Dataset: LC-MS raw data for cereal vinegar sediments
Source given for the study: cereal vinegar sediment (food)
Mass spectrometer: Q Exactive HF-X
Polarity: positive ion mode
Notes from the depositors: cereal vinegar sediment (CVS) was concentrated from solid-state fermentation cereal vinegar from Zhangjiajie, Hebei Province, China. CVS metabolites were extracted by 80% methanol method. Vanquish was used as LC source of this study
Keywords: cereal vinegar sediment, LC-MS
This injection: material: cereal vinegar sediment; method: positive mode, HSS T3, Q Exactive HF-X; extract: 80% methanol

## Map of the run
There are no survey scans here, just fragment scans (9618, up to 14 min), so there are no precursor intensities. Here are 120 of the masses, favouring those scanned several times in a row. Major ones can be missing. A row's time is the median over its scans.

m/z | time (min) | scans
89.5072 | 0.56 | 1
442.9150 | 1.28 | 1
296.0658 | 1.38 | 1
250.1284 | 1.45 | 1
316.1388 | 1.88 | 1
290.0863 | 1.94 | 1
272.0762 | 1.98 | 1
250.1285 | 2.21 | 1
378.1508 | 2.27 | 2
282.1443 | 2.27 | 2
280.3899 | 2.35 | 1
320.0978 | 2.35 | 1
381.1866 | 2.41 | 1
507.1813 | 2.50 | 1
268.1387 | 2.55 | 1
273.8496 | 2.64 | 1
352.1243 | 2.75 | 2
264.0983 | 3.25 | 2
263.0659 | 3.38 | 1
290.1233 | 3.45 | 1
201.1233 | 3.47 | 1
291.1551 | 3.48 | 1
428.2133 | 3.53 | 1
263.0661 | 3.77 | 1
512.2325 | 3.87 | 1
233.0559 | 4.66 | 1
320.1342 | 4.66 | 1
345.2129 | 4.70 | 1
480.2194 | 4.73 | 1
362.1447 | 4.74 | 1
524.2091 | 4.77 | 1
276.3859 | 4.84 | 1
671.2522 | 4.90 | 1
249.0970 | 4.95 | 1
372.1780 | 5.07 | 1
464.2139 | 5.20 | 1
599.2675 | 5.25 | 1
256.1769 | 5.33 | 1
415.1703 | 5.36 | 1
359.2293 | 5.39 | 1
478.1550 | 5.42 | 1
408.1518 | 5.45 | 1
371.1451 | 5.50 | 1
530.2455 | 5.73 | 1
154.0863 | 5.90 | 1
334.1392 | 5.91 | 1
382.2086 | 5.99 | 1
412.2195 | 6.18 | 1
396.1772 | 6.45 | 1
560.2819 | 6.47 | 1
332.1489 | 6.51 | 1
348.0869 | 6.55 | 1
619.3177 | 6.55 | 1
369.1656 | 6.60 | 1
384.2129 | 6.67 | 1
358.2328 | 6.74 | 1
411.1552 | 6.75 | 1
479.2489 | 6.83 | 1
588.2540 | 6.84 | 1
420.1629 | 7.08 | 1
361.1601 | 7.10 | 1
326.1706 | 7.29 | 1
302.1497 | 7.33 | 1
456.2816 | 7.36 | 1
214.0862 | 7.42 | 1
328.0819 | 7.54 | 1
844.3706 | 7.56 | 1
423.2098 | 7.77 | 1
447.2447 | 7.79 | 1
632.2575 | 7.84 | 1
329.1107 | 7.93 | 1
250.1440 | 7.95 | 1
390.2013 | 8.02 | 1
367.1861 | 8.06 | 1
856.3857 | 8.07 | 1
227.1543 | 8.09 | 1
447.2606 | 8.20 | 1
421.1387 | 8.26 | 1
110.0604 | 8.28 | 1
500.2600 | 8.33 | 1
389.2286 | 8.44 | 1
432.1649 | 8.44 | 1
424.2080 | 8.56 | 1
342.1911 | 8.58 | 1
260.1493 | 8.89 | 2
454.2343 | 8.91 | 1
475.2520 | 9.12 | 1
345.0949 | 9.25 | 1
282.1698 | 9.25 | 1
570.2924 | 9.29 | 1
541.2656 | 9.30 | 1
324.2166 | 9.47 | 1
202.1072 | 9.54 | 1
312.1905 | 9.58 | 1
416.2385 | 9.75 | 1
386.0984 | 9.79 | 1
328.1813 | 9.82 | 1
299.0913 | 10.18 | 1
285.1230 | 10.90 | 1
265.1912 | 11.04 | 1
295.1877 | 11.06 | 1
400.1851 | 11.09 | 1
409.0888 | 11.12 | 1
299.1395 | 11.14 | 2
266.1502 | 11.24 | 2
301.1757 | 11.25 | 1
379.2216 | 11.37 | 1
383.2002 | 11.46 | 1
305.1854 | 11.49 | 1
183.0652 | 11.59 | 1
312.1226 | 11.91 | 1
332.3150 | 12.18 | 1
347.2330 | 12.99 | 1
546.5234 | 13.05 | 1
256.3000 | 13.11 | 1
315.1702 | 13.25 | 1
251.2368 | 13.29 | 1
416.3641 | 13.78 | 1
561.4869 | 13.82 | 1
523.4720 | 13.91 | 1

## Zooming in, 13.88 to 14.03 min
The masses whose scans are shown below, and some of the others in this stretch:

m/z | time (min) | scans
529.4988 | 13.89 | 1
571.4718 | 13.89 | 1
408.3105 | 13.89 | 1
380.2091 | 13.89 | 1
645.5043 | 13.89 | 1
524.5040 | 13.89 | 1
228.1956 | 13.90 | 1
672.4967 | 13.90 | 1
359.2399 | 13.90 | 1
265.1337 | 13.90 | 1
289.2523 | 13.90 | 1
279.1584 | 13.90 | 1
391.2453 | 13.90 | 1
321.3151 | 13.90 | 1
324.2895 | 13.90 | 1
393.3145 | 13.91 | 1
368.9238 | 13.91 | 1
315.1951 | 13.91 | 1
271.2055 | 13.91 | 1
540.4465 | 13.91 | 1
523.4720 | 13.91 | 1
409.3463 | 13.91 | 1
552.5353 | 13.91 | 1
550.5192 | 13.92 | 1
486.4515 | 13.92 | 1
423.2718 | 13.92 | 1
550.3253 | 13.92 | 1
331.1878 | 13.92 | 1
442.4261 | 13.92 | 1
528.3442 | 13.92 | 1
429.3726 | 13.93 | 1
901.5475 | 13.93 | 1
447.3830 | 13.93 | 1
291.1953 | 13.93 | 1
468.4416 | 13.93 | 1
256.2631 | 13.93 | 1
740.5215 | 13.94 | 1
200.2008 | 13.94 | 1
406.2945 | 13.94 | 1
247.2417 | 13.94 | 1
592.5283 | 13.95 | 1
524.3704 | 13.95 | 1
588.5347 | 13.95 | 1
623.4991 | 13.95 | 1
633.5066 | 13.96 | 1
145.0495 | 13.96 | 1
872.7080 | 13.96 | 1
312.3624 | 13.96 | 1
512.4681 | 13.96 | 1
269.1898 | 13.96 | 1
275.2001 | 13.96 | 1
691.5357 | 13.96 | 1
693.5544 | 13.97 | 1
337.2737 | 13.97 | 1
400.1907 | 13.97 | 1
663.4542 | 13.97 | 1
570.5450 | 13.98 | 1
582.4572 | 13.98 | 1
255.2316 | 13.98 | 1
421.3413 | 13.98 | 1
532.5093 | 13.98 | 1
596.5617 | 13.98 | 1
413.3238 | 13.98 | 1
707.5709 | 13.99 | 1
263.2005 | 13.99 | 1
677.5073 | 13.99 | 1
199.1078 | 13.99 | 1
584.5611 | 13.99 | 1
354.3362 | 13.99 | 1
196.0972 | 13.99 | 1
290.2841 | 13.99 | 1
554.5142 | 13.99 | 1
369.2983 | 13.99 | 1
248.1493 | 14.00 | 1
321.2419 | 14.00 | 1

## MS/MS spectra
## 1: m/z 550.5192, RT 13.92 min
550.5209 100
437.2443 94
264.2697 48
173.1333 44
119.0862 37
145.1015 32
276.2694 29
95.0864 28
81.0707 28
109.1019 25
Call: [M+H]+ of Cer 35:2;O2, C35H67NO3 (rule-based lipid annotation). Only the total of carbons and double bonds is known.
Peak assignments: 81.0707 C6H9+ | 95.0864 C7H11+ | 109.1019 C8H13+ | 119.0862 C9H11+ | 145.1015 C11H13+ | 173.1333 C13H17+ | 264.2697 C18H34N+ | 276.2694 C19H34N+ | 550.5209 C35H68NO3+ (precursor)

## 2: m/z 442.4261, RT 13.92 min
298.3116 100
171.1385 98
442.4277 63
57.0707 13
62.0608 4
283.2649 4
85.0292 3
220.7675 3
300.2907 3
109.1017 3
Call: The ion is C27H56NO3+. Likely class: Fatty Acyls.
Peak assignments: 57.0707 C4H9+ | 62.0608 C2H8NO+ | 171.1385 C10H19O2+ | 283.2649 C18H35O2+ (loss of C9H21NO) | 298.3116 C19H40NO+ (loss of C8H16O2) | 442.4277 C27H56NO3+ (precursor)

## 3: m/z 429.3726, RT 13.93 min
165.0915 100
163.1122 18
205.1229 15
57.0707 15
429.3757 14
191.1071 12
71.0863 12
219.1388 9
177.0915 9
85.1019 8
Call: The ion is C29H49O2+. Likely class: Prenol lipids.
Peak assignments: 57.0707 C4H9+ | 71.0863 C5H11+ | 85.1019 C6H13+ | 163.1122 C11H15O+ | 165.0915 C10H13O2+ | 177.0915 C11H13O2+ | 191.1071 C12H15O2+ | 205.1229 C13H17O2+ | 219.1388 C14H19O2+ | 429.3757 C29H49O2+ (precursor)
Candidates, with the chance of each: Cc1c(C)c2c(c(C)c1O)C=CC(C)(CCCC(C)CCCC(C)CCCC(C)C)O2 as [M+H]+ (0.12) | Tocopherylquinone, CC1=C(C)C(=O)C(CCC(C)(O)CCCC(C)CCCC(C)CCCC(C)C)=C(C)C1=O as [M+H-H2O]+ (0.09) | Cc1c(C)c2c(c(C)c1O)CCC(C)(CCCC(C)CCCC(C)CCCC(C)(C)O)O2 as [M+H-H2O]+ (0.04) | 13-hydroxy-alpha-tocopherol, Cc1c(C)c2c(c(C)c1O)CCC(C)(CCCC(C)CCCC(C)CCCC(C)CO)O2 as [M+H-H2O]+ (0.03) | none of these (0.72)

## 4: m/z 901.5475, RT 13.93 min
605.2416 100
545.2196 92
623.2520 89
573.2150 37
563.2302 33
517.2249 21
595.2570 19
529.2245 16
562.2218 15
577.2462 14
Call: Best ion formula, uncertain: C55H73N4O7+.
Peak assignments: 545.2196 C33H29N4O4+ | 562.2218 C33H30N4O5+• | 563.2302 C33H31N4O5+ | 573.2150 C34H29N4O5+ | 577.2462 C34H33N4O5+ | 595.2570 C34H35N4O6+ | 605.2416 C35H33N4O6+ | 623.2520 C35H35N4O7+
Candidates for C55H72N4O7 [M+H]+, with the chance of each: C=Cc1c(C)c2cc3nc(c4c5[nH]c(cc6nc(cc1[nH]2)C(C=O)=C6CC)c(C)c5C(=O)C4(O)C(=O)OC)C(CCC(=O)OCC=C(C)CCCC(C)CCCC(C)CCCC(C)C)C3C (0.43) | none of these (0.57)

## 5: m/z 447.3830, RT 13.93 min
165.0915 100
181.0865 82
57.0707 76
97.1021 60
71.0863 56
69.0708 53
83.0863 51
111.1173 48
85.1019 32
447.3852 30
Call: Best ion formula, uncertain: C29H51O3+. Another ion of the same compound would help confirm this.
Peak assignments: 57.0707 C4H9+ | 69.0708 C5H9+ | 71.0863 C5H11+ | 83.0863 C6H11+ | 85.1019 C6H13+ | 97.1021 C7H13+ | 111.1173 C8H15+ | 165.0915 C10H13O2+ | 181.0865 C10H13O3+ | 447.3852 C29H51O3+ (precursor)

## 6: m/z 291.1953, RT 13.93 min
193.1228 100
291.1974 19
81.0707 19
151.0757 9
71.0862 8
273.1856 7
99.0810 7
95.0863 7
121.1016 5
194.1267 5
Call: The ion is C18H27O3+.
Peak assignments: 71.0862 C5H11+ | 81.0707 C6H9+ | 95.0863 C7H11+ (loss of C11H16O3) | 99.0810 C6H11O+ (loss of C12H16O2) | 121.1016 C9H13+ (loss of C9H14O3) | 151.0757 C9H11O2+ (loss of C9H16O) | 193.1228 C12H17O2+ (loss of C6H10O) | 273.1856 C18H25O2+ (loss of H2O) | 291.1974 C18H27O3+ (precursor)

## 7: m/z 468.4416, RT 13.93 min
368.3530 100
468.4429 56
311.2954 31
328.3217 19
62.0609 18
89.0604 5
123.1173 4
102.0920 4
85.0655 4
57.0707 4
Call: [M+H]+ of C29H57NO3; probably CCCCCCCCCCCCCCCCCC(=O)OCCN1C(C)(C)CC(O)CC1(C)C or a near isomer. Likely class: Fatty Acyls.
Peak assignments: 62.0609 C2H8NO+ | 123.1173 C9H15+ | 311.2954 C20H39O2+ (loss of C9H19NO) | 328.3217 C20H42NO2+ (loss of C9H16O) | 368.3530 C23H46NO2+ (loss of C6H12O) | 468.4429 C29H58NO3+ (precursor)

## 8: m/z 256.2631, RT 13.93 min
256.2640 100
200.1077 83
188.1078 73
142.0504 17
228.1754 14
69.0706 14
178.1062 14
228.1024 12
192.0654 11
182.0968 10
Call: By mass alone: 69.0706 C5H9+.

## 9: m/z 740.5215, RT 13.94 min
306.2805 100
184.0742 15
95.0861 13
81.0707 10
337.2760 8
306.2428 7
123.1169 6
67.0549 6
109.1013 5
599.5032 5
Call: Best ion formula, uncertain: C41H75NO8P+. Likely class: Glycerophospholipids. This scan alone may not settle the call.
Peak assignments: 67.0549 C5H7+ | 81.0707 C6H9+ | 95.0861 C7H11+ | 109.1013 C8H13+ | 123.1169 C9H15+ | 184.0742 C5H15NO4P+ | 306.2805 C20H36NO+ | 337.2760 C21H37O3+

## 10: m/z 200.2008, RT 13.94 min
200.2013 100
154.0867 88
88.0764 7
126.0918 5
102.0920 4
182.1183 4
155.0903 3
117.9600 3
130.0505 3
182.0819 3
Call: The ion is C12H26NO+.

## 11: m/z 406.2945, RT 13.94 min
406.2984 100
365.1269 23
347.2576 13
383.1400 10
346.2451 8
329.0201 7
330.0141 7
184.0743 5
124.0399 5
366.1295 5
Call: By mass alone: 124.0399 C6H6NO2+.

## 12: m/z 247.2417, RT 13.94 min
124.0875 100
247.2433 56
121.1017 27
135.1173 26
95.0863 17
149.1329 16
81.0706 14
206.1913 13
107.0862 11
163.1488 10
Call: The ion is C18H31+.
Peak assignments: 81.0706 C6H9+ (loss of C12H22) | 95.0863 C7H11+ (loss of C11H20) | 107.0862 C8H11+ (loss of C10H20) | 121.1017 C9H13+ (loss of C9H18) | 135.1173 C10H15+ (loss of C8H16) | 149.1329 C11H17+ (loss of C7H14) | 163.1488 C12H19+ (loss of C6H12) | 247.2433 C18H31+ (precursor)
Candidates, with the chance of each: octadeca-7,9,12-trien-6-ol, CCCCCC=CCC=CC=CC(O)CCCCC as [M+H-H2O]+ (0.16) | octadeca-9,12,15-trien-8-ol, CCC=CCC=CCC=CC(O)CCCCCCC as [M+H-H2O]+ (0.08) | octadeca-3,6,9,12-tetraene, CCC=CCC=CCC=CCC=CCCCCC as [M+H]+ (0.06) | none of these (0.70)

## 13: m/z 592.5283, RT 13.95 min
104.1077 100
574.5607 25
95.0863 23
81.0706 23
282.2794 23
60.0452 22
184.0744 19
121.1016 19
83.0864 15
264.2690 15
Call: Tentative formulas, best first: C37H70NO4+ 0.62. Under C37H70NO4+: peaks explained: 282.2794 C18H36NO+, 264.2690 C18H34N+, 121.1016 C9H13+, 95.0863 C7H11+, 83.0864 C6H11+, 81.0706 C6H9+.

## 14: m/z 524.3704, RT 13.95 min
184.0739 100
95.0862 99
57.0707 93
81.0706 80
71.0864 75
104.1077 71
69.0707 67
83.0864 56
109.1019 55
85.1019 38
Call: [M+H]+ of LPC 18:0, C26H54NO7P (rule-based lipid annotation). Branching and the place of the chain on the backbone are not determined.
Peak assignments: 57.0707 C4H9+ | 69.0707 C5H9+ | 71.0864 C5H11+ | 81.0706 C6H9+ | 83.0864 C6H11+ | 85.1019 C6H13+ | 95.0862 C7H11+ | 104.1077 C5H14NO+ | 109.1019 C8H13+ | 184.0739 C5H15NO4P+

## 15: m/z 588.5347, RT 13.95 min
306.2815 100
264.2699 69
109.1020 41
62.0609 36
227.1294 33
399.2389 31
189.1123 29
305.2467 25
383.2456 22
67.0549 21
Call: Best ion formula, uncertain: C38H70NO3+.
Peak assignments: 67.0549 C5H7+ | 109.1020 C8H13+ | 264.2699 C18H34N+ | 306.2815 C20H36NO+

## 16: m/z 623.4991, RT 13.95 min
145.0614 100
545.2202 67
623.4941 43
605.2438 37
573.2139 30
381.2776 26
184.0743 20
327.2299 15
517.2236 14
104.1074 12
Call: Best ion formula, uncertain: C36H67N2O6+. Another ion of the same compound would help confirm this.
Peak assignments: 104.1074 C5H14NO+ | 145.0614 C5H9N2O3+ | 327.2299 C17H31N2O4+ | 381.2776 C21H37N2O4+

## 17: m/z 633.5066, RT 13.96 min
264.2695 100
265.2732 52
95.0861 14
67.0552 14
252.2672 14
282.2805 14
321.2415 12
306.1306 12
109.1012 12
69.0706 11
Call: By mass alone: 109.1012 C8H13+, 95.0861 C7H11+, 69.0706 C5H9+.

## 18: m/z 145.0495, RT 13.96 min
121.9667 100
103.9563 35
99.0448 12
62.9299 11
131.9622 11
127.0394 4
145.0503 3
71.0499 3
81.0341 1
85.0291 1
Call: The ion is C6H9O4+. Some main peaks are unassigned, so the spectrum may be mixed.

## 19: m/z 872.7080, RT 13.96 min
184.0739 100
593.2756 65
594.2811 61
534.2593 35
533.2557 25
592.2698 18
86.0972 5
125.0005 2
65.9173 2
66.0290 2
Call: Lipid: PC 42:1 (C50H98NO8P, [M+H]+).
Peak assignments: 86.0972 C5H12N+ | 184.0739 C5H15NO4P+

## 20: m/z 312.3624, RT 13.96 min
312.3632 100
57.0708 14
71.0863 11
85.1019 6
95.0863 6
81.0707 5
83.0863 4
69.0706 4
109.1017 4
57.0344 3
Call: Best ion formula, uncertain: C21H46N+.
Peak assignments: 57.0708 C4H9+ | 69.0706 C5H9+ | 71.0863 C5H11+ | 83.0863 C6H11+ | 85.1019 C6H13+ | 312.3632 C21H46N+ (precursor)

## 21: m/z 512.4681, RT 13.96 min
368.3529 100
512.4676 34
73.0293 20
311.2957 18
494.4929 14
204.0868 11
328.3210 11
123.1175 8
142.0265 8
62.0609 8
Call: Best ion formula, uncertain: C31H62NO4+.
Peak assignments: 62.0609 C2H8NO+ | 73.0293 C3H5O2+ | 123.1175 C9H15+ | 311.2957 C20H39O2+ | 368.3529 C23H46NO2+ (loss of C8H16O2) | 512.4676 C31H62NO4+ (precursor)

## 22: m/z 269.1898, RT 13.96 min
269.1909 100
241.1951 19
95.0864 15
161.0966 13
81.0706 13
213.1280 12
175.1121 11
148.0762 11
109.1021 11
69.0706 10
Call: The ion is C19H25O+.
Peak assignments: 69.0706 C5H9+ | 81.0706 C6H9+ (loss of C13H16O) | 95.0864 C7H11+ (loss of C12H14O) | 109.1021 C8H13+ (loss of C11H12O) | 161.0966 C11H13O+ (loss of C8H12) | 175.1121 C12H15O+ (loss of C7H10) | 213.1280 C15H17O+ (loss of C4H8) | 269.1909 C19H25O+ (precursor)

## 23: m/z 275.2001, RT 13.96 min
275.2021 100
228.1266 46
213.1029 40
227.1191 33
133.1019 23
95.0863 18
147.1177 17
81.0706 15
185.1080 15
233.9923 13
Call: Best ion formula, uncertain: C18H27O2+.
Peak assignments: 81.0706 C6H9+ (loss of C12H18O2) | 95.0863 C7H11+ (loss of C11H16O2) | 133.1019 C10H13+ (loss of C8H14O2) | 147.1177 C11H15+ (loss of C7H12O2) | 275.2021 C18H27O2+ (precursor)

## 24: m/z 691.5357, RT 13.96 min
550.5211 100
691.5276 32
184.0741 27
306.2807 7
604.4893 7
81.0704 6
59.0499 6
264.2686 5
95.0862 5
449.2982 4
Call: Best ion formula, uncertain: C37H76N2O7P+.
Peak assignments: 59.0499 C3H7O+ | 81.0704 C6H9+ | 95.0862 C7H11+ | 184.0741 C5H15NO4P+ | 306.2807 C20H36NO+ | 550.5211 C35H68NO3+ (loss of C2H8NO4P)

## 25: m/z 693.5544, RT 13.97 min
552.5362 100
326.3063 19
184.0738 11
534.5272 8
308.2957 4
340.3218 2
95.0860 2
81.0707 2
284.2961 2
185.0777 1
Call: The ion is C37H78N2O7P+. Likely class: Organic phosphoric acids and derivatives.
Peak assignments: 184.0738 C5H15NO4P+ | 326.3063 C20H40NO2+ | 534.5272 C35H68NO2+ | 552.5362 C35H70NO3+ (loss of C2H8NO4P)

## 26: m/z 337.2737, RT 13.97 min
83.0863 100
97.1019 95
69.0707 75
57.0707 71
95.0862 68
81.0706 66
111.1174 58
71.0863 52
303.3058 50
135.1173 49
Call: The ion is C21H37O3+.
Peak assignments: 57.0707 C4H9+ | 69.0707 C5H9+ | 71.0863 C5H11+ | 81.0706 C6H9+ | 83.0863 C6H11+ | 95.0862 C7H11+ | 97.1019 C7H13+ | 111.1174 C8H15+ | 135.1173 C10H15+

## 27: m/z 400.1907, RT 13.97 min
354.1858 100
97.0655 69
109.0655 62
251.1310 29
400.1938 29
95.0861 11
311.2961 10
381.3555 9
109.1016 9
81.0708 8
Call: The ion is best explained as C26H26NO3+.
Peak assignments: 81.0708 C6H9+ | 95.0861 C7H11+ | 97.0655 C6H9O+ | 109.0655 C7H9O+ | 109.1016 C8H13+ | 251.1310 C17H17NO+• | 354.1858 C25H24NO+ (loss of CH2O2) | 400.1938 C26H26NO3+ (precursor)

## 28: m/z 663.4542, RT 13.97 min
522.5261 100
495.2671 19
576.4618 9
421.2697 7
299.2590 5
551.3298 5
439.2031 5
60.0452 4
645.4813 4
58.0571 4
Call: Best ion formula, uncertain: C42H64O4P+. The call may need more than this one scan. Some main peaks are unassigned, so the spectrum may be mixed.

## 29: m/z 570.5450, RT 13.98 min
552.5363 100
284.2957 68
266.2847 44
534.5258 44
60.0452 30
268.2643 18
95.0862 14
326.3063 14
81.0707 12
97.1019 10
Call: Ion C35H72NO4+, likely [M+H]+ of C35H71NO4; structure open.
Peak assignments: 60.0452 C2H6NO+ | 81.0707 C6H9+ | 95.0862 C7H11+ | 97.1019 C7H13+ | 266.2847 C18H36N+ | 268.2643 C17H34NO+ | 284.2957 C18H38NO+ | 326.3063 C20H40NO2+ | 534.5258 C35H68NO2+ (loss of 2 H2O) | 552.5363 C35H70NO3+ (loss of H2O)

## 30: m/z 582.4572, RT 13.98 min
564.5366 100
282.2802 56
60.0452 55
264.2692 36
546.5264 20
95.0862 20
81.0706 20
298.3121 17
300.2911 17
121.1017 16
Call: By mass alone: 121.1017 C9H13+, 95.0862 C7H11+, 81.0706 C6H9+, 60.0452 C2H6NO+.

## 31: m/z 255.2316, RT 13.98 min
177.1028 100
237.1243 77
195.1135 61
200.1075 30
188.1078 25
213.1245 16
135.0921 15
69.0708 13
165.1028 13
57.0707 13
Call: Best ion formula, uncertain: C16H31O2+. The call may need more than this one scan. Some main peaks are unassigned, so the spectrum may be mixed.

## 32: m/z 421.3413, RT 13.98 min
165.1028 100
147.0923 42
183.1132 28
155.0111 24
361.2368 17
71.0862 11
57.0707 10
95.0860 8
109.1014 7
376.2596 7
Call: Tentative formulas, best first: C25H45N2O3+ 0.76. Top candidate: [M+H]+ of C25H44N2O3. Under C25H45N2O3+: fragments: 183.1132 C9H15N2O2+, 165.1028 C9H13N2O+, 147.0923 C9H11N2+, 109.1014 C8H13+, 95.0860 C7H11+, 71.0862 C5H11+, 57.0707 C4H9+.

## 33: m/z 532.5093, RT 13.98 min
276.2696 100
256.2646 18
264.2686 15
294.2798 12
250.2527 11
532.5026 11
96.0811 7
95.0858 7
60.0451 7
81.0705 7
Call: Comes out with scan 1, and the two masses fit one molecule, C35H67NO3, as [M+H]+ there and [M+H-H2O]+ here. So this ion is probably C35H66NO2+.
Peak assignments: 60.0451 C2H6NO+ | 81.0705 C6H9+ | 95.0858 C7H11+ | 96.0811 C6H10N+ | 256.2646 C16H34NO+ | 276.2696 C19H34N+ | 294.2798 C19H36NO+

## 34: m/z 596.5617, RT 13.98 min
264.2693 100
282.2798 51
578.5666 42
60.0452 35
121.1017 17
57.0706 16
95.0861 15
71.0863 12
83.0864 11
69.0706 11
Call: Tentatively the lipid Cer 37:1;O3 (C37H73NO4, [M+H]+).
Peak assignments: 57.0706 C4H9+ | 60.0452 C2H6NO+ | 69.0706 C5H9+ | 71.0863 C5H11+ | 83.0864 C6H11+ | 95.0861 C7H11+ | 121.1017 C9H13+ | 264.2693 C18H34N+ | 282.2798 C18H36NO+

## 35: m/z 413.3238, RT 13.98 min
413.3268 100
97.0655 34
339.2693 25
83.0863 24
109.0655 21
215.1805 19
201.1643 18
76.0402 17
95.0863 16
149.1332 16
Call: By mass alone: 149.1332 C11H17+, 109.0655 C7H9O+, 97.0655 C6H9O+, 95.0863 C7H11+, 83.0863 C6H11+, 76.0402 C2H6NO2+.

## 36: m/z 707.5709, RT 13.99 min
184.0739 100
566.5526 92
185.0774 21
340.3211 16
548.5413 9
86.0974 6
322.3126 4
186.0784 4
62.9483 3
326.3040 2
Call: The ion is C38H80N2O7P+.
Peak assignments: 86.0974 C5H12N+ | 184.0739 C5H15NO4P+ | 322.3126 C21H40NO+ | 548.5413 C36H70NO2+ | 566.5526 C36H72NO3+ (loss of C2H8NO4P)

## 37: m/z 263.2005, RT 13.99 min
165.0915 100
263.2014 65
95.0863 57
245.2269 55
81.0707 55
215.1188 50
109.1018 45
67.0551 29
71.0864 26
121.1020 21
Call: The ion is C17H27O2+.
Peak assignments: 67.0551 C5H7+ (loss of C12H20O2) | 71.0864 C5H11+ (loss of C12H16O2) | 81.0707 C6H9+ (loss of C11H18O2) | 95.0863 C7H11+ (loss of C10H16O2) | 109.1018 C8H13+ (loss of C9H14O2) | 121.1020 C9H13+ (loss of C8H14O2) | 165.0915 C10H13O2+ (loss of C7H14) | 263.2014 C17H27O2+ (precursor)

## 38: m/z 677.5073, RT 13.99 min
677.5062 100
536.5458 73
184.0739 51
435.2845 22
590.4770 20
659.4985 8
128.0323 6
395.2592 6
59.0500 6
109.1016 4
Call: Mass differences fit H2O to 659.4985. By mass alone: 109.1016 C8H13+, 59.0500 C3H7O+.

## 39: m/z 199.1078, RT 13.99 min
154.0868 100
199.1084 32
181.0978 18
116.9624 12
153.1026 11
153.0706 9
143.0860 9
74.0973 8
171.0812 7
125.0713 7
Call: Ion C9H15N2O3+, likely [M+H]+ of C9H14N2O3; structure open.
Peak assignments: 74.0973 C4H12N+ (loss of C5H3NO3) | 125.0713 C6H9N2O+ (loss of C3H6O2) | 153.1026 C8H13N2O+ (loss of CH2O2) | 154.0868 C8H12NO2+ (loss of CH3NO) | 181.0978 C9H13N2O2+ (loss of H2O) | 199.1084 C9H15N2O3+ (precursor)

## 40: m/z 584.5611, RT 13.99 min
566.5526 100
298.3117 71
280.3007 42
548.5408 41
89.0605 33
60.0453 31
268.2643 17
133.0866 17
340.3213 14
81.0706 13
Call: Ion C36H74NO4+, likely [M+H]+ of C36H73NO4; structure open. Likely class: Sphingolipids.
Peak assignments: 60.0453 C2H6NO+ | 81.0706 C6H9+ | 268.2643 C17H34NO+ | 280.3007 C19H38N+ | 298.3117 C19H40NO+ | 340.3213 C21H42NO2+ | 548.5408 C36H70NO2+ (loss of 2 H2O) | 566.5526 C36H72NO3+ (loss of H2O)

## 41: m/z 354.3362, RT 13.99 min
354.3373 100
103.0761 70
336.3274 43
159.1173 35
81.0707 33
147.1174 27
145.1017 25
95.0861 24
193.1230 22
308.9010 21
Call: Best ion formula, uncertain: C22H44NO2+.
Peak assignments: 81.0707 C6H9+ | 95.0861 C7H11+ | 103.0761 C5H11O2+ | 145.1017 C11H13+ | 147.1174 C11H15+ | 159.1173 C12H15+ | 336.3274 C22H42NO+ (loss of H2O) | 354.3373 C22H44NO2+ (precursor)

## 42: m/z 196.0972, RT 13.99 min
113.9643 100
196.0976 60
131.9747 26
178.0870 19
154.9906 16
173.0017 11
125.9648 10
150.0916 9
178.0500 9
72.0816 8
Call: Mass differences fit H2O to 178.0870. By mass alone: 72.0816 C4H10N+.

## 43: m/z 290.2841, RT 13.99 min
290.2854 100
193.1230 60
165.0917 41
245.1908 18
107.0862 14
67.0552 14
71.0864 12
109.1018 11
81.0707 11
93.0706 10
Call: By mass alone: 109.1018 C8H13+, 107.0862 C8H11+, 93.0706 C7H9+, 81.0707 C6H9+, 71.0864 C5H11+, 67.0552 C5H7+.

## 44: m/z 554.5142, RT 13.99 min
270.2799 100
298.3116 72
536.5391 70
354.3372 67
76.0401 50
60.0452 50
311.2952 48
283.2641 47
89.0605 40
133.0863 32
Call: Best ion formula, uncertain: C34H68NO4+.
Peak assignments: 60.0452 C2H6NO+ | 76.0401 C2H6NO2+ | 270.2799 C17H36NO+ | 283.2641 C18H35O2+ | 298.3116 C19H40NO+ | 311.2952 C20H39O2+ | 354.3372 C22H44NO2+

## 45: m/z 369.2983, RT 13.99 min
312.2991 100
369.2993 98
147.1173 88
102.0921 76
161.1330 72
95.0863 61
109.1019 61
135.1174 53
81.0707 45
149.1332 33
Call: By mass alone: 161.1330 C12H17+, 149.1332 C11H17+, 147.1173 C11H15+, 135.1174 C10H15+, 109.1019 C8H13+, 102.0921 C5H12NO+, 95.0863 C7H11+, 81.0707 C6H9+.

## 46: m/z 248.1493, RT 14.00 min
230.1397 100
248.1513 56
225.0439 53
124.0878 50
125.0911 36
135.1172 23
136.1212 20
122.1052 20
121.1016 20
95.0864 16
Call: Ion C11H22NO5+, likely [M+H]+ of C11H21NO5; structure open.

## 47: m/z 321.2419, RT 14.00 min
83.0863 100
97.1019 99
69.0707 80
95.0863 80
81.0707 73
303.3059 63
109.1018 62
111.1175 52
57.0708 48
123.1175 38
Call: The ion is C20H33O3+.
Peak assignments: 57.0708 C4H9+ | 69.0707 C5H9+ | 81.0707 C6H9+ | 83.0863 C6H11+ | 95.0863 C7H11+ | 97.1019 C7H13+ | 109.1018 C8H13+ | 111.1175 C8H15+ | 123.1175 C9H15+ (loss of C11H18O3)

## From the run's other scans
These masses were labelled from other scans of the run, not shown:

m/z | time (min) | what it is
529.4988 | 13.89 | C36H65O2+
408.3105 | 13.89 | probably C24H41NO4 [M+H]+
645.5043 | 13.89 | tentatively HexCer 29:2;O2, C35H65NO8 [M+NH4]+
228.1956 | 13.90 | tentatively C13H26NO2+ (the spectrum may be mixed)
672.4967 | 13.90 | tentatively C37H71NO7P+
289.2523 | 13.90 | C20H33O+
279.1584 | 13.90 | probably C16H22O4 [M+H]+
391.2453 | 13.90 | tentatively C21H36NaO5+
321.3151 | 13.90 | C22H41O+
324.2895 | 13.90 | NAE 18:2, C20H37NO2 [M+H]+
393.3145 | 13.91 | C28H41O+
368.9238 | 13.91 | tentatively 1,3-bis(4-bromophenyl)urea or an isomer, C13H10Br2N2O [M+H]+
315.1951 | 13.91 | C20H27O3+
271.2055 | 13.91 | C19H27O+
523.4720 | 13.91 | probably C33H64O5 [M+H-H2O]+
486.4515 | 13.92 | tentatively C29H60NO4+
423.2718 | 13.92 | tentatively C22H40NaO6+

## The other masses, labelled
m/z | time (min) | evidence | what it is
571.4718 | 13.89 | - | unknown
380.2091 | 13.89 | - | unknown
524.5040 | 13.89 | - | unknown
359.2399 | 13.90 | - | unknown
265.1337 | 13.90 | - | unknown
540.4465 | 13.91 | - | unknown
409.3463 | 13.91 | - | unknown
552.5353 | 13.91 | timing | probably [M+H-H2O]+ of the molecule that gives 570.5450 (C35H71NO4)
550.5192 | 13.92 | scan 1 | Cer 35:2;O2, C35H67NO3 [M+H]+
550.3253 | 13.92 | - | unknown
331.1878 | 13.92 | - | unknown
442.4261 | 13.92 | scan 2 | C27H56NO3+
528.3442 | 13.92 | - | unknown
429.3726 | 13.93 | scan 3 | C29H49O2+
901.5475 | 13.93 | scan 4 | tentatively C55H73N4O7+
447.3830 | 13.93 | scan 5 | tentatively C29H51O3+
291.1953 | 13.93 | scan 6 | C18H27O3+
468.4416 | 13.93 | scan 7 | likely CCCCCCCCCCCCCCCCCC(=O)OCCN1C(C)(C)CC(O)CC1(C)C or an isomer, C29H57NO3 [M+H]+, usually a lab contaminant
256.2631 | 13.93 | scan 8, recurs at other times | unknown (perhaps background, or a peak's tail)
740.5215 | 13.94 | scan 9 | tentatively C41H75NO8P+
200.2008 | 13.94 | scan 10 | probably C12H26NO+
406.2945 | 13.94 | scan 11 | unknown
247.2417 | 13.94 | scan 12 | C18H31+
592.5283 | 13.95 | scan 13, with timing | probably [M+Na]+ of the molecule that gives 570.5450 (C35H71NO4)
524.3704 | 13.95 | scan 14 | LPC 18:0, C26H54NO7P [M+H]+
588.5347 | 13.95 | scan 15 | tentatively C38H70NO3+
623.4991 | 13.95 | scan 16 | tentatively C36H67N2O6+
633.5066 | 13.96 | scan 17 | unknown
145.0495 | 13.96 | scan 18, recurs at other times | probably C6H9O4+ (the spectrum may be mixed) (perhaps background, or a peak's tail)
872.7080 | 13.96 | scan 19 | PC 42:1, C50H98NO8P [M+H]+
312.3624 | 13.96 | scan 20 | tentatively C21H46N+
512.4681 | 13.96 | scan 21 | tentatively C31H62NO4+
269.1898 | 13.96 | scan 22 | C19H25O+
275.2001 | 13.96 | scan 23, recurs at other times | tentatively C18H27O2+ (perhaps background, or a peak's tail)
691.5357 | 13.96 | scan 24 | tentatively C37H76N2O7P+
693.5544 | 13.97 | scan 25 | C37H78N2O7P+
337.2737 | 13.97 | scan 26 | C21H37O3+
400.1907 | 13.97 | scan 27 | C26H26NO3+
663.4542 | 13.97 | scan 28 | tentatively C42H64O4P+ (the spectrum may be mixed)
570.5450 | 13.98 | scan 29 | probably C35H71NO4 [M+H]+
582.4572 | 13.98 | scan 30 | unknown
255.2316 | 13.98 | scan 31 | tentatively C16H31O2+ (the spectrum may be mixed)
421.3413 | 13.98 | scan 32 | unknown
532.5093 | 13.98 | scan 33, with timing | probably [M+H-H2O]+ of the molecule that gives 550.5192 (Cer 35:2;O2)
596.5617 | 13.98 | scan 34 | tentatively Cer 37:1;O3, C37H73NO4 [M+H]+
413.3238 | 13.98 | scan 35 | unknown
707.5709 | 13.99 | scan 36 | C38H80N2O7P+
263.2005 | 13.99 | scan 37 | C17H27O2+
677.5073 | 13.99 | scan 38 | unknown
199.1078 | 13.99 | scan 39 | probably C9H14N2O3 [M+H]+
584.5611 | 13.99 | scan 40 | probably C36H73NO4 [M+H]+
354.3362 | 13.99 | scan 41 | tentatively C22H44NO2+
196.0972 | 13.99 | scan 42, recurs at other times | unknown (perhaps background, or a peak's tail)
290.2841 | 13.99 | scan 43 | unknown
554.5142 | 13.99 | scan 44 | tentatively C34H68NO4+
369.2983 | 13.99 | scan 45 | unknown
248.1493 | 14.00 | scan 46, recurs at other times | probably C11H21NO5 [M+H]+ (perhaps background, or a peak's tail)
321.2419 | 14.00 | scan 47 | C20H33O3+

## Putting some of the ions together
- At 13.92 min, 2 masses probably come from one molecule, Cer 35:2;O2 (C35H67NO3): 550.5192 [M+H]+ and 532.5093 [M+H-H2O]+.
- At 13.98 min, 3 masses probably come from one molecule, C35H71NO4: 570.5450 [M+H]+, 592.5283 [M+Na]+ and 552.5353 [M+H-H2O]+.